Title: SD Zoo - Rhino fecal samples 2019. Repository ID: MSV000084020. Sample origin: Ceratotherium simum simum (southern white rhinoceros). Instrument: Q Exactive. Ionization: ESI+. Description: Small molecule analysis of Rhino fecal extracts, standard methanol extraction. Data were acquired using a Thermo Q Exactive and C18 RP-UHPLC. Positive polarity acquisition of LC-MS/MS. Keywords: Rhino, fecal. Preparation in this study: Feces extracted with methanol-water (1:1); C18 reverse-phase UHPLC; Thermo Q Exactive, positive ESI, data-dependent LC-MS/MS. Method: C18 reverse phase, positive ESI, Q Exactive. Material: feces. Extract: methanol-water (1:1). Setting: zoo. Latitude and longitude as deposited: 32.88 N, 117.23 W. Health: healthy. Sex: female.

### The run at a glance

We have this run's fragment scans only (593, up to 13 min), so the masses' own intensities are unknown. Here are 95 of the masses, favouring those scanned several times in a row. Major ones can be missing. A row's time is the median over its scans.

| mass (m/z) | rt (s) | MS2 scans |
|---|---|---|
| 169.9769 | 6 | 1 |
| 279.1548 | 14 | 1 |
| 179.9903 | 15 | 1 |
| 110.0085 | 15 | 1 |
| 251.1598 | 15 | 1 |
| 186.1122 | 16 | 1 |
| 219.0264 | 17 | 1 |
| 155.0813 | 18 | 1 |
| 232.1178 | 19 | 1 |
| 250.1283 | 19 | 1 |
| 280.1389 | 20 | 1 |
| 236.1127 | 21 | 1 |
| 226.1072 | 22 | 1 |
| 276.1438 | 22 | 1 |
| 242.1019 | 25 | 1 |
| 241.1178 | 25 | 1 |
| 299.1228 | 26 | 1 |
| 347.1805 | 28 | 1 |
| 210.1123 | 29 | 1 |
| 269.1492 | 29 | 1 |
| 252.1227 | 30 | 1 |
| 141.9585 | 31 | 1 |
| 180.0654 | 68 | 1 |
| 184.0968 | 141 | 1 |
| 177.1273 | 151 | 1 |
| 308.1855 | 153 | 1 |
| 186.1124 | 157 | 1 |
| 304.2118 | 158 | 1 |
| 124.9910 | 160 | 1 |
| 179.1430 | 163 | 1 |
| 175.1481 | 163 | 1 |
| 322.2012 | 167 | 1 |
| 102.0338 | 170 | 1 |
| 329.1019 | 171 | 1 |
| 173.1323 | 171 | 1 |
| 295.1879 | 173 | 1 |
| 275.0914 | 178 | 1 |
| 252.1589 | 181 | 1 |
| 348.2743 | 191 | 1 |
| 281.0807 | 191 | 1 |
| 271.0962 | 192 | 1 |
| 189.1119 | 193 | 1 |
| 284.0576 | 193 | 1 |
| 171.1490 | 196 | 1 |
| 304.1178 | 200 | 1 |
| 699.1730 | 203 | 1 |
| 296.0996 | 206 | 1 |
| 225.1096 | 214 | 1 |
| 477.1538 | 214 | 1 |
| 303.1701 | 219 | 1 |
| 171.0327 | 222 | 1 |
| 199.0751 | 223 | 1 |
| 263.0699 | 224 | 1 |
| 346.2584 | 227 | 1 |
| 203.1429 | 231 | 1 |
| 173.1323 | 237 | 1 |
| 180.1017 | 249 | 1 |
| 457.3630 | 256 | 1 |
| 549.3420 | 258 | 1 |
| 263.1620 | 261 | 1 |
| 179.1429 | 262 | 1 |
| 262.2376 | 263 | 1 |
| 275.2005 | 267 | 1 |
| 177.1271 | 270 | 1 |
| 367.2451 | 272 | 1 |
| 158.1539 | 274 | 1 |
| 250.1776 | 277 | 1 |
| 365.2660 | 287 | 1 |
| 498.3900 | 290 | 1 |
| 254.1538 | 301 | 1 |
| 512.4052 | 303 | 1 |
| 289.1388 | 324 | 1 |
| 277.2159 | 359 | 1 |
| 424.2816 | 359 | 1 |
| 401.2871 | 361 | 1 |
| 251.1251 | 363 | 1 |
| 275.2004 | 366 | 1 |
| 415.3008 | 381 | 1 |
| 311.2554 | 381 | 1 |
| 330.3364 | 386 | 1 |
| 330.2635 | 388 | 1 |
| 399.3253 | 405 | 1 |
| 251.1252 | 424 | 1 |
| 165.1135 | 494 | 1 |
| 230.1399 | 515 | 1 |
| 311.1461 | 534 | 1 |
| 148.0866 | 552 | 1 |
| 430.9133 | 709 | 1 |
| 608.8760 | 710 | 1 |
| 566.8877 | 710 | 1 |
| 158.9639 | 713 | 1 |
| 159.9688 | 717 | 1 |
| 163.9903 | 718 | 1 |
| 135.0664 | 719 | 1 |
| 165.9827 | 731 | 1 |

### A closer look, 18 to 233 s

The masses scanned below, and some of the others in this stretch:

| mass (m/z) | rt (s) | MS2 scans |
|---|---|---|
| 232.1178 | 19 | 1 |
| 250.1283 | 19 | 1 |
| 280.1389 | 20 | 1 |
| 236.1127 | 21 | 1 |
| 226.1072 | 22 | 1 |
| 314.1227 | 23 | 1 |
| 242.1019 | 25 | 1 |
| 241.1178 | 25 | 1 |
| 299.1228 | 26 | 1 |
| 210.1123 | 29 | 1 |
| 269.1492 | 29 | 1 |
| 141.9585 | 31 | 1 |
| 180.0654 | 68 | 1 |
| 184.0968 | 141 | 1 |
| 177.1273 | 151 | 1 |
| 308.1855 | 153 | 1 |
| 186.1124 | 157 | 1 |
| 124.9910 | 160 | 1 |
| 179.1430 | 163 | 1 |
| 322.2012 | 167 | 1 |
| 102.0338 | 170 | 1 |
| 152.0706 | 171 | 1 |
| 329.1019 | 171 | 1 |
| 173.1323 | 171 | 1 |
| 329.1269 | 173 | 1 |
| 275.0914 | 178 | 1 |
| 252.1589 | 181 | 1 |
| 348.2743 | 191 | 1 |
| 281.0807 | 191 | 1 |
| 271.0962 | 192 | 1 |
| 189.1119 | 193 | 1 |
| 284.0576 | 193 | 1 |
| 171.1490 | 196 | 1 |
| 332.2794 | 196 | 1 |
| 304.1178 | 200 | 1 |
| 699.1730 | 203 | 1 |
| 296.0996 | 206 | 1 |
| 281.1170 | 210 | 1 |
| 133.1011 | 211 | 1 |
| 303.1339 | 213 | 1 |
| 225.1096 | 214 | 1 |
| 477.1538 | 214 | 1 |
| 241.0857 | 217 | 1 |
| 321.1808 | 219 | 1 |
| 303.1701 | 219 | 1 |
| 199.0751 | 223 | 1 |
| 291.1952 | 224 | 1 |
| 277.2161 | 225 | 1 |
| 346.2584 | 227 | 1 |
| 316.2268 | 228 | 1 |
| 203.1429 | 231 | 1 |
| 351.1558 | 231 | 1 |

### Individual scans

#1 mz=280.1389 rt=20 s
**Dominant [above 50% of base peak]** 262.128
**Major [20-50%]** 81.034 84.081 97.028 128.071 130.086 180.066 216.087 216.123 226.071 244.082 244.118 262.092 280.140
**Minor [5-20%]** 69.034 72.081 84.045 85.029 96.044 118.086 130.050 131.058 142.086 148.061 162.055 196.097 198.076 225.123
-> Ion C11H22NO7+, likely [M+H]+ of C11H21NO7; structure open. (p = 0.96).
Peaks: 69.034 C4H5O+; 72.081 C4H10N+; 81.034 C5H5O+; 84.045 C4H6NO+; 84.081 C5H10N+; 85.029 C4H5O2+; 96.044 C5H6NO+; 97.028 C5H5O2+; 118.086 C5H12NO2+; 128.071 C6H10NO2+; 130.050 C5H8NO3+; 130.086 C6H12NO2+; 142.086 C7H12NO2+; 148.061 C5H10NO4+; 162.055 C9H8NO2+; 180.066 C9H10NO3+; 196.097 C10H14NO3+; 198.076 C9H12NO4+; 216.087 C9H14NO5+; 216.123 C10H18NO4+ loss of CH2O2 + H2O; 244.118 C11H18NO5+ loss of 2 H2O; 262.128 C11H20NO6+ loss of H2O; 280.140 precursor

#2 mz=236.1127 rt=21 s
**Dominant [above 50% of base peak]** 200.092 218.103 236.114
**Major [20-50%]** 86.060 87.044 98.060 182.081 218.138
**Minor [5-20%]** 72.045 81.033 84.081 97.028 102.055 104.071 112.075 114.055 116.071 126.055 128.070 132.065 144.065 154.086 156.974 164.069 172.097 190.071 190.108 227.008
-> Ion C9H18NO6+, likely [M+H]+ of C9H17NO6; structure open. (p = 0.93). Class: Carboxylic acids and derivatives.
Peaks: 72.045 C3H6NO+; 81.033 C5H5O+; 84.081 C5H10N+; 86.060 C4H8NO+; 87.044 C4H7O2+; 97.028 C5H5O2+; 98.060 C5H8NO+; 102.055 C4H8NO2+; 104.071 C4H10NO2+; 112.075 C6H10NO+; 114.055 C5H8NO2+; 116.071 C5H10NO2+; 126.055 C6H8NO2+; 128.070 C6H10NO2+; 132.065 C5H10NO3+; 144.065 C6H10NO3+ loss of C3H8O3; 154.086 C8H12NO2+; 172.097 C8H14NO3+ loss of CH2O2 + H2O; 182.081 C9H12NO3+ loss of 3 H2O; 190.071 C7H12NO5+ loss of C2H6O; 190.108 C8H16NO4+ loss of CH2O2; 200.092 C9H14NO4+ loss of 2 H2O; 218.103 C9H16NO5+ loss of H2O; 236.114 precursor

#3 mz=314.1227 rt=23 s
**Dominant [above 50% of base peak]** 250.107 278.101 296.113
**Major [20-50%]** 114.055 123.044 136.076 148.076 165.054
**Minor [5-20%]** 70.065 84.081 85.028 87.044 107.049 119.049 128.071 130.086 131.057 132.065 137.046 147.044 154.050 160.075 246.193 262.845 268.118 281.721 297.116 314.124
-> Ion C14H20NO7+, likely [M+H]+ of C14H19NO7; structure open. (p = 0.96). Class: Carboxylic acids and derivatives.
Peaks: 70.065 C4H8N+; 84.081 C5H10N+; 85.028 C4H5O2+; 87.044 C4H7O2+; 107.049 C7H7O+; 114.055 C5H8NO2+; 119.049 C8H7O+; 123.044 C7H7O2+; 128.071 C6H10NO2+; 130.086 C6H12NO2+; 132.065 C5H10NO3+; 136.076 C8H10NO+; 147.044 C9H7O2+; 148.076 C9H10NO+; 154.050 C7H8NO3+; 160.075 C10H10NO+; 165.054 C9H9O3+; 250.107 C13H16NO4+ loss of CH2O2 + H2O; 268.118 C13H18NO5+ loss of CH2O2; 296.113 C14H18NO6+ loss of H2O; 314.124 precursor
Candidates for C14H19NO7 [M+H]+, with the chance of each: O=C(O)C(Cc1ccc(O)cc1)NCC1(O)OCC(O)C1O (in silico), p=0.13; O=C(O)C(Cc1ccc(O)cc1)NCC(=O)C(O)C(O)CO (in silico), p=0.06; none of these, p=0.81

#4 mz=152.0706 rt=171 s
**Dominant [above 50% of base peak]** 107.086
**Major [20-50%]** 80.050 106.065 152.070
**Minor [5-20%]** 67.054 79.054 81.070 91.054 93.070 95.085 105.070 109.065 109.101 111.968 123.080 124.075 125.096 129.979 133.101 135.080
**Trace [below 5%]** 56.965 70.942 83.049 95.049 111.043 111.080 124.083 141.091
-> Ion formula C8H10NO2+; adduct and structure open.

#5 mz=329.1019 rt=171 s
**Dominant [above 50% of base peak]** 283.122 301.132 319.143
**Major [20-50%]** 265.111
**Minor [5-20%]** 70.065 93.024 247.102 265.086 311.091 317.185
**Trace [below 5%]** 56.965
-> Ion formula C18H17O6+; adduct and structure open. This scan alone may not settle the call. Much of the strong signal is not assigned to this ion.

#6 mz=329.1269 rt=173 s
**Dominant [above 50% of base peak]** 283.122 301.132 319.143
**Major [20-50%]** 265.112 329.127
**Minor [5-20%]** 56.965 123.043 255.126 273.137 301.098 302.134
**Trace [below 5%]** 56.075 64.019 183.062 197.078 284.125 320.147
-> Losses from the precursor: CO to 301.132, CH2O2 to 283.122, CH2O2 + H2O to 265.112. No formula scored well. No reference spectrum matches.

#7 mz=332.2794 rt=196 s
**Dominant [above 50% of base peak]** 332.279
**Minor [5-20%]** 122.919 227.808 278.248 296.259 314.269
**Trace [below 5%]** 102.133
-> Ion C18H38NO4+, likely [M+H]+ of C18H37NO4; structure open. (p = 0.95).
Peaks: 278.248 C18H32NO+ loss of 3 H2O; 296.259 C18H34NO2+ loss of 2 H2O; 314.269 C18H36NO3+ loss of H2O; 332.279 precursor

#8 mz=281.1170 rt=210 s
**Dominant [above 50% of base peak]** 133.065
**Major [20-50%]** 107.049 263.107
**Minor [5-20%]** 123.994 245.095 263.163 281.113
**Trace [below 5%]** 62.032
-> Ion formula C18H17O3+; adduct and structure open. (p = 0.98).
Peaks: 107.049 C7H7O+; 133.065 C9H9O+; 245.095 C18H13O+ loss of 2 H2O; 263.107 C18H15O2+ loss of H2O

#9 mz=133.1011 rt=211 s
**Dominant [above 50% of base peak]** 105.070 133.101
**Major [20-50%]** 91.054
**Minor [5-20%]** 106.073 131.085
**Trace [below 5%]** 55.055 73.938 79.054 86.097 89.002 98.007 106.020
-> Ion formula C10H13+; adduct and structure open. (p = 1.00).
Peaks: 55.055 C4H7+ loss of C6H6; 91.054 C7H7+ loss of C3H6; 105.070 C8H9+ loss of C2H4; 133.101 precursor

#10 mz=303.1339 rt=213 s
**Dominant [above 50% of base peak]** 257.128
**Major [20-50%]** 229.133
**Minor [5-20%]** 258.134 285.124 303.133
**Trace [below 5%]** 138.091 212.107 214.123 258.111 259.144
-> Ion C16H19N2O4+, likely [M+H]+ of C16H18N2O4; structure open. (p = 0.93).
Peaks: 229.133 C14H17N2O+ loss of C2H2O3; 257.128 C15H17N2O2+ loss of CH2O2; 285.124 C16H17N2O3+ loss of H2O; 303.133 precursor
Candidates for C16H18N2O4 [M+H]+, with the chance of each: C=CC1=C(C)C(=CC2=C(C)C(CCC(=O)O)C(=O)N2)NC1=O, p=0.10; CCC1=C(C)C(=O)NC1=CC1=NC(=O)C(CCC(=O)O)=C1C (in silico), p=0.07; none of these, p=0.83

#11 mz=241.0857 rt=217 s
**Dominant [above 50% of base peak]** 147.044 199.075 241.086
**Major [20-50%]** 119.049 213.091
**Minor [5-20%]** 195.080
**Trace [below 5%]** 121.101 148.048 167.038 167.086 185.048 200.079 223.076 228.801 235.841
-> Ion C15H13O3+, likely [M+H]+ of C15H12O3; structure open. (p = 0.79).
Peaks: 119.049 C8H7O+; 147.044 C9H7O2+ loss of C6H6O; 195.080 C14H11O+ loss of CH2O2; 199.075 C13H11O2+ loss of C2H2O; 213.091 C14H13O2+ loss of CO; 223.076 C15H11O2+ loss of H2O; 241.086 precursor
Candidates for C15H12O3 [M+H]+, with the chance of each: 2,3-bis(4-hydroxyphenyl)prop-2-enal, O=CC(=Cc1ccc(O)cc1)c1ccc(O)cc1, p=0.06; 3,3-bis(4-hydroxyphenyl)prop-2-enal, O=CC=C(c1ccc(O)cc1)c1ccc(O)cc1, p=0.03; 3-(4-hydroxyphenyl)-1H-isochromen-7-ol, Oc1ccc(C2=Cc3ccc(O)cc3CO2)cc1, p=0.03; none of these, p=0.88

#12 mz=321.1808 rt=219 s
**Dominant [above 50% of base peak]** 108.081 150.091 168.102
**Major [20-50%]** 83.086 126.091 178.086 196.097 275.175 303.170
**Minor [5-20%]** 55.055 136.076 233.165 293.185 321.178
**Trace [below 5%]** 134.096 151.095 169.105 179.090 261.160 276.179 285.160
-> Ion C17H25N2O4+, likely [M+H]+ of C17H24N2O4; structure open. (p = 0.92).
Peaks: 55.055 C4H7+; 83.086 C6H11+; 108.081 C7H10N+; 126.091 C7H12NO+; 136.076 C8H10NO+; 150.091 C9H12NO+; 168.102 C9H14NO2+; 178.086 C10H12NO2+; 196.097 C10H14NO3+; 233.165 C14H21N2O+ loss of C3H4O3; 275.175 C16H23N2O2+ loss of CH2O2; 293.185 C16H25N2O3+ loss of CO; 303.170 C17H23N2O3+ loss of H2O; 321.178 precursor

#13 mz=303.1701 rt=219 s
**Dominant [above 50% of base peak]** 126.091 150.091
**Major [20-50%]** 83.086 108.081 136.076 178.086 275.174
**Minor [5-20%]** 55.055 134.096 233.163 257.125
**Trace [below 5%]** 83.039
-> Comes out with scan 12, and together they fit one molecule, C17H24N2O4, as [M+H]+ there and [M+H-H2O]+ here. So this ion is probably C17H23N2O3+.
Peaks: 55.055 C4H7+; 83.086 C6H11+; 108.081 C7H10N+; 126.091 C7H12NO+; 134.096 C9H12N+; 136.076 C8H10NO+; 150.091 C9H12NO+; 178.086 C10H12NO2+; 275.174 C16H23N2O2+ loss of CO

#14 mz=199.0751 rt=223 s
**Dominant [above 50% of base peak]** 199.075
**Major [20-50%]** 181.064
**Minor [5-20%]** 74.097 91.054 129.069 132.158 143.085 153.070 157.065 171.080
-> Ion formula C13H11O2+; adduct and structure open. (p = 1.00).
Peaks: 91.054 C7H7+; 129.069 C10H9+ loss of C3H2O2; 143.085 C11H11+ loss of C2O2; 153.070 C12H9+ loss of CH2O2; 157.065 C11H9O+ loss of C2H2O; 171.080 C12H11O+ loss of CO; 181.064 C13H9O+ loss of H2O; 199.075 precursor

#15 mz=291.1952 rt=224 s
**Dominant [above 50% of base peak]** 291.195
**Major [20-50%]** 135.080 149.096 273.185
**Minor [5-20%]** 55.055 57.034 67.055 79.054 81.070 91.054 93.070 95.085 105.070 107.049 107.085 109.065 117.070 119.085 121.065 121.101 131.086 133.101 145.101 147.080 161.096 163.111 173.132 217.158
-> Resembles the [M+H]+ spectrum of FA 18:4;O (m/z 293.2111); the precursor differs by -H2. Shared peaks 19, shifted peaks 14. That gives C18H26O3 ([M+H]+). The link is tentative.
Peaks: 55.055 C4H7+; 67.055 C5H7+; 79.054 C6H7+; 81.070 C6H9+; 91.054 C7H7+; 93.070 C7H9+; 95.085 C7H11+; 105.070 C8H9+; 107.049 C7H7O+; 107.085 C8H11+; 109.065 C7H9O+; 117.070 C9H9+; 119.085 C9H11+; 121.065 C8H9O+; 121.101 C9H13+; 131.086 C10H11+; 133.101 C10H13+; 135.080 C9H11O+; 145.101 C11H13+; 147.080 C10H11O+; 149.096 C10H13O+; 161.096 C11H13O+; 163.111 C11H15O+; 173.132 C13H17+; 273.185 C18H25O2+ loss of H2O; 291.195 precursor

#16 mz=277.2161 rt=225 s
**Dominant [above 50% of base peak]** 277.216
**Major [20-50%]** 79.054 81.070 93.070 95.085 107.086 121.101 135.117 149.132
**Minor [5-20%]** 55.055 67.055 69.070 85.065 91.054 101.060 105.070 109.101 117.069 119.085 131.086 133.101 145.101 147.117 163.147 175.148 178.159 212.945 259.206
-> C18H30O3, seen as [M+H-H2O]+: FA 18:3;O. Only the carbons, unsaturation and extra oxygens of the chain are known.
Peaks: 55.055 C4H7+; 67.055 C5H7+; 69.070 C5H9+; 79.054 C6H7+; 81.070 C6H9+; 85.065 C5H9O+; 91.054 C7H7+; 93.070 C7H9+; 95.085 C7H11+; 105.070 C8H9+; 107.086 C8H11+; 109.101 C8H13+; 117.069 C9H9+; 119.085 C9H11+; 121.101 C9H13+; 131.086 C10H11+; 133.101 C10H13+; 135.117 C10H15+; 145.101 C11H13+; 147.117 C11H15+; 149.132 C11H17+; 163.147 C12H19+; 175.148 C13H19+; 259.206 C18H27O+ loss of H2O; 277.216 precursor

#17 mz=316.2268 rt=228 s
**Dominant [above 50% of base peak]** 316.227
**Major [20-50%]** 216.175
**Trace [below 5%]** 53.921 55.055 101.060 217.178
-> Ion formula C20H30NO2+; adduct and structure open. (p = 0.99).
Peaks: 55.055 C4H7+; 101.060 C5H9O2+; 216.175 C15H22N+; 316.227 precursor

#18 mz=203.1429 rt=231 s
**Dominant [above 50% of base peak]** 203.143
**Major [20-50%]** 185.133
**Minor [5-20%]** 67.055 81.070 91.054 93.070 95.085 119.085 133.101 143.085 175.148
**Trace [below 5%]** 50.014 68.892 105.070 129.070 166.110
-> Ion formula C14H19O+; adduct and structure open. (p = 1.00).
Peaks: 67.055 C5H7+; 81.070 C6H9+; 91.054 C7H7+; 93.070 C7H9+; 95.085 C7H11+; 105.070 C8H9+ loss of C6H10O; 119.085 C9H11+ loss of C5H8O; 129.070 C10H9+ loss of C4H10O; 133.101 C10H13+ loss of C4H6O; 143.085 C11H11+ loss of C3H8O; 175.148 C13H19+ loss of CO; 185.133 C14H17+ loss of H2O; 203.143 precursor

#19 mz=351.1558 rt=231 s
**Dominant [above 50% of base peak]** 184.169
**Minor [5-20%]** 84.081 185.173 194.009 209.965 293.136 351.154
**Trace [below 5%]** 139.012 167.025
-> Ion C18H27N2OS2+, likely [M+H]+ of C18H26N2OS2; structure open. (p = 0.91).
Peaks: 84.081 C5H10N+; 184.169 C11H22NO+; 194.009 C9H8NS2+; 351.154 precursor
Candidates for C18H26N2OS2 [M+H]+, with the chance of each: CC1(C)CC(O)CC(C)(C)N1CCSc1nc2ccccc2s1 (in silico), p=0.21; none of these, p=0.79

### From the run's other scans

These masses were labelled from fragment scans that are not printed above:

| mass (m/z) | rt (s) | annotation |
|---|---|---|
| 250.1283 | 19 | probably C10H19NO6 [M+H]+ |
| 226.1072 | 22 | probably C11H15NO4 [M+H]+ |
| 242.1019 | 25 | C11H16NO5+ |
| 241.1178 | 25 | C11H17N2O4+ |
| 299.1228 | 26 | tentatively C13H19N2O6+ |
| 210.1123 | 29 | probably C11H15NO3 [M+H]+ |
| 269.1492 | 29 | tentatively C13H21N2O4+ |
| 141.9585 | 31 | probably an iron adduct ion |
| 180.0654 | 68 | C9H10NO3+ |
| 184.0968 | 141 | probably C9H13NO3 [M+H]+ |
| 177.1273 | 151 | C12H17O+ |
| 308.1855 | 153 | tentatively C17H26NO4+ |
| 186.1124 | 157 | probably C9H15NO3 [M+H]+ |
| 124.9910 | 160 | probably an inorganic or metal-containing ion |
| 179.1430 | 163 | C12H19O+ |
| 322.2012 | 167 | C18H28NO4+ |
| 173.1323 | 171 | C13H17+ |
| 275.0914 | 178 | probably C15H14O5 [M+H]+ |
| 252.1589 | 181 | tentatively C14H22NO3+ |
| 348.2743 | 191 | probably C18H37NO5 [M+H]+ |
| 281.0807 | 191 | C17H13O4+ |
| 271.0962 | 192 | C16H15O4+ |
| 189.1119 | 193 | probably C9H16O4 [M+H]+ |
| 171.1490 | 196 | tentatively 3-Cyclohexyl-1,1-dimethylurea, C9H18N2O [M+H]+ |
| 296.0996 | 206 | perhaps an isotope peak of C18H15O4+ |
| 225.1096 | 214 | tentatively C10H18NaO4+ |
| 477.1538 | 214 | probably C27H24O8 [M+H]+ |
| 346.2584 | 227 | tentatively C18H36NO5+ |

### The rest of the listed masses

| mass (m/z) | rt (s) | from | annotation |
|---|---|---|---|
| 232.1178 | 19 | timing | probably [M+H-H2O]+ of the molecule that gives 250.1283 (C10H19NO6) |
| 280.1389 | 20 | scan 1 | probably C11H21NO7 [M+H]+ |
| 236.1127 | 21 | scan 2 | probably C9H17NO6 [M+H]+ |
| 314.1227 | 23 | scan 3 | probably C14H19NO7 [M+H]+ |
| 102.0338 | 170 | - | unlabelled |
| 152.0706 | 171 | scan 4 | probably C8H10NO2+ |
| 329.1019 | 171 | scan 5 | probably C18H17O6+ (the spectrum may be mixed) |
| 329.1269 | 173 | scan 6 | unlabelled |
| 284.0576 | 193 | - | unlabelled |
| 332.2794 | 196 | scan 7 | probably C18H37NO4 [M+H]+ |
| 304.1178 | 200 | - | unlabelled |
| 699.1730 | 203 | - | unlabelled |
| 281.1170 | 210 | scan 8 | C18H17O3+ |
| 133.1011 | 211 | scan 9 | C10H13+ |
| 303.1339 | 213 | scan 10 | probably C16H18N2O4 [M+H]+ |
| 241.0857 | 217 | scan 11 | probably C15H12O3 [M+H]+ |
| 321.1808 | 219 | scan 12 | probably C17H24N2O4 [M+H]+ |
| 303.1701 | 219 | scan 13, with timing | probably [M+H-H2O]+ of the molecule that gives 321.1808 (C17H24N2O4) |
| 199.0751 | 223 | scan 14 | C13H11O2+ |
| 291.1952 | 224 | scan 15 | probably C18H26O3 [M+H]+ |
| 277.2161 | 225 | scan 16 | putatively FA 18:3;O, C18H30O3 [M+H-H2O]+ |
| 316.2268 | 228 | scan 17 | C20H30NO2+ |
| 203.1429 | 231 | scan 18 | C14H19O+ |
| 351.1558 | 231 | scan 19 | probably C18H26N2OS2 [M+H]+ |

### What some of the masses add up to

- At 19 s, 2 masses probably come from one molecule, C10H19NO6: 250.1283 [M+H]+ and 232.1178 [M+H-H2O]+.
- At 219 s, 2 masses probably come from one molecule, C17H24N2O4: 321.1808 [M+H]+ and 303.1701 [M+H-H2O]+.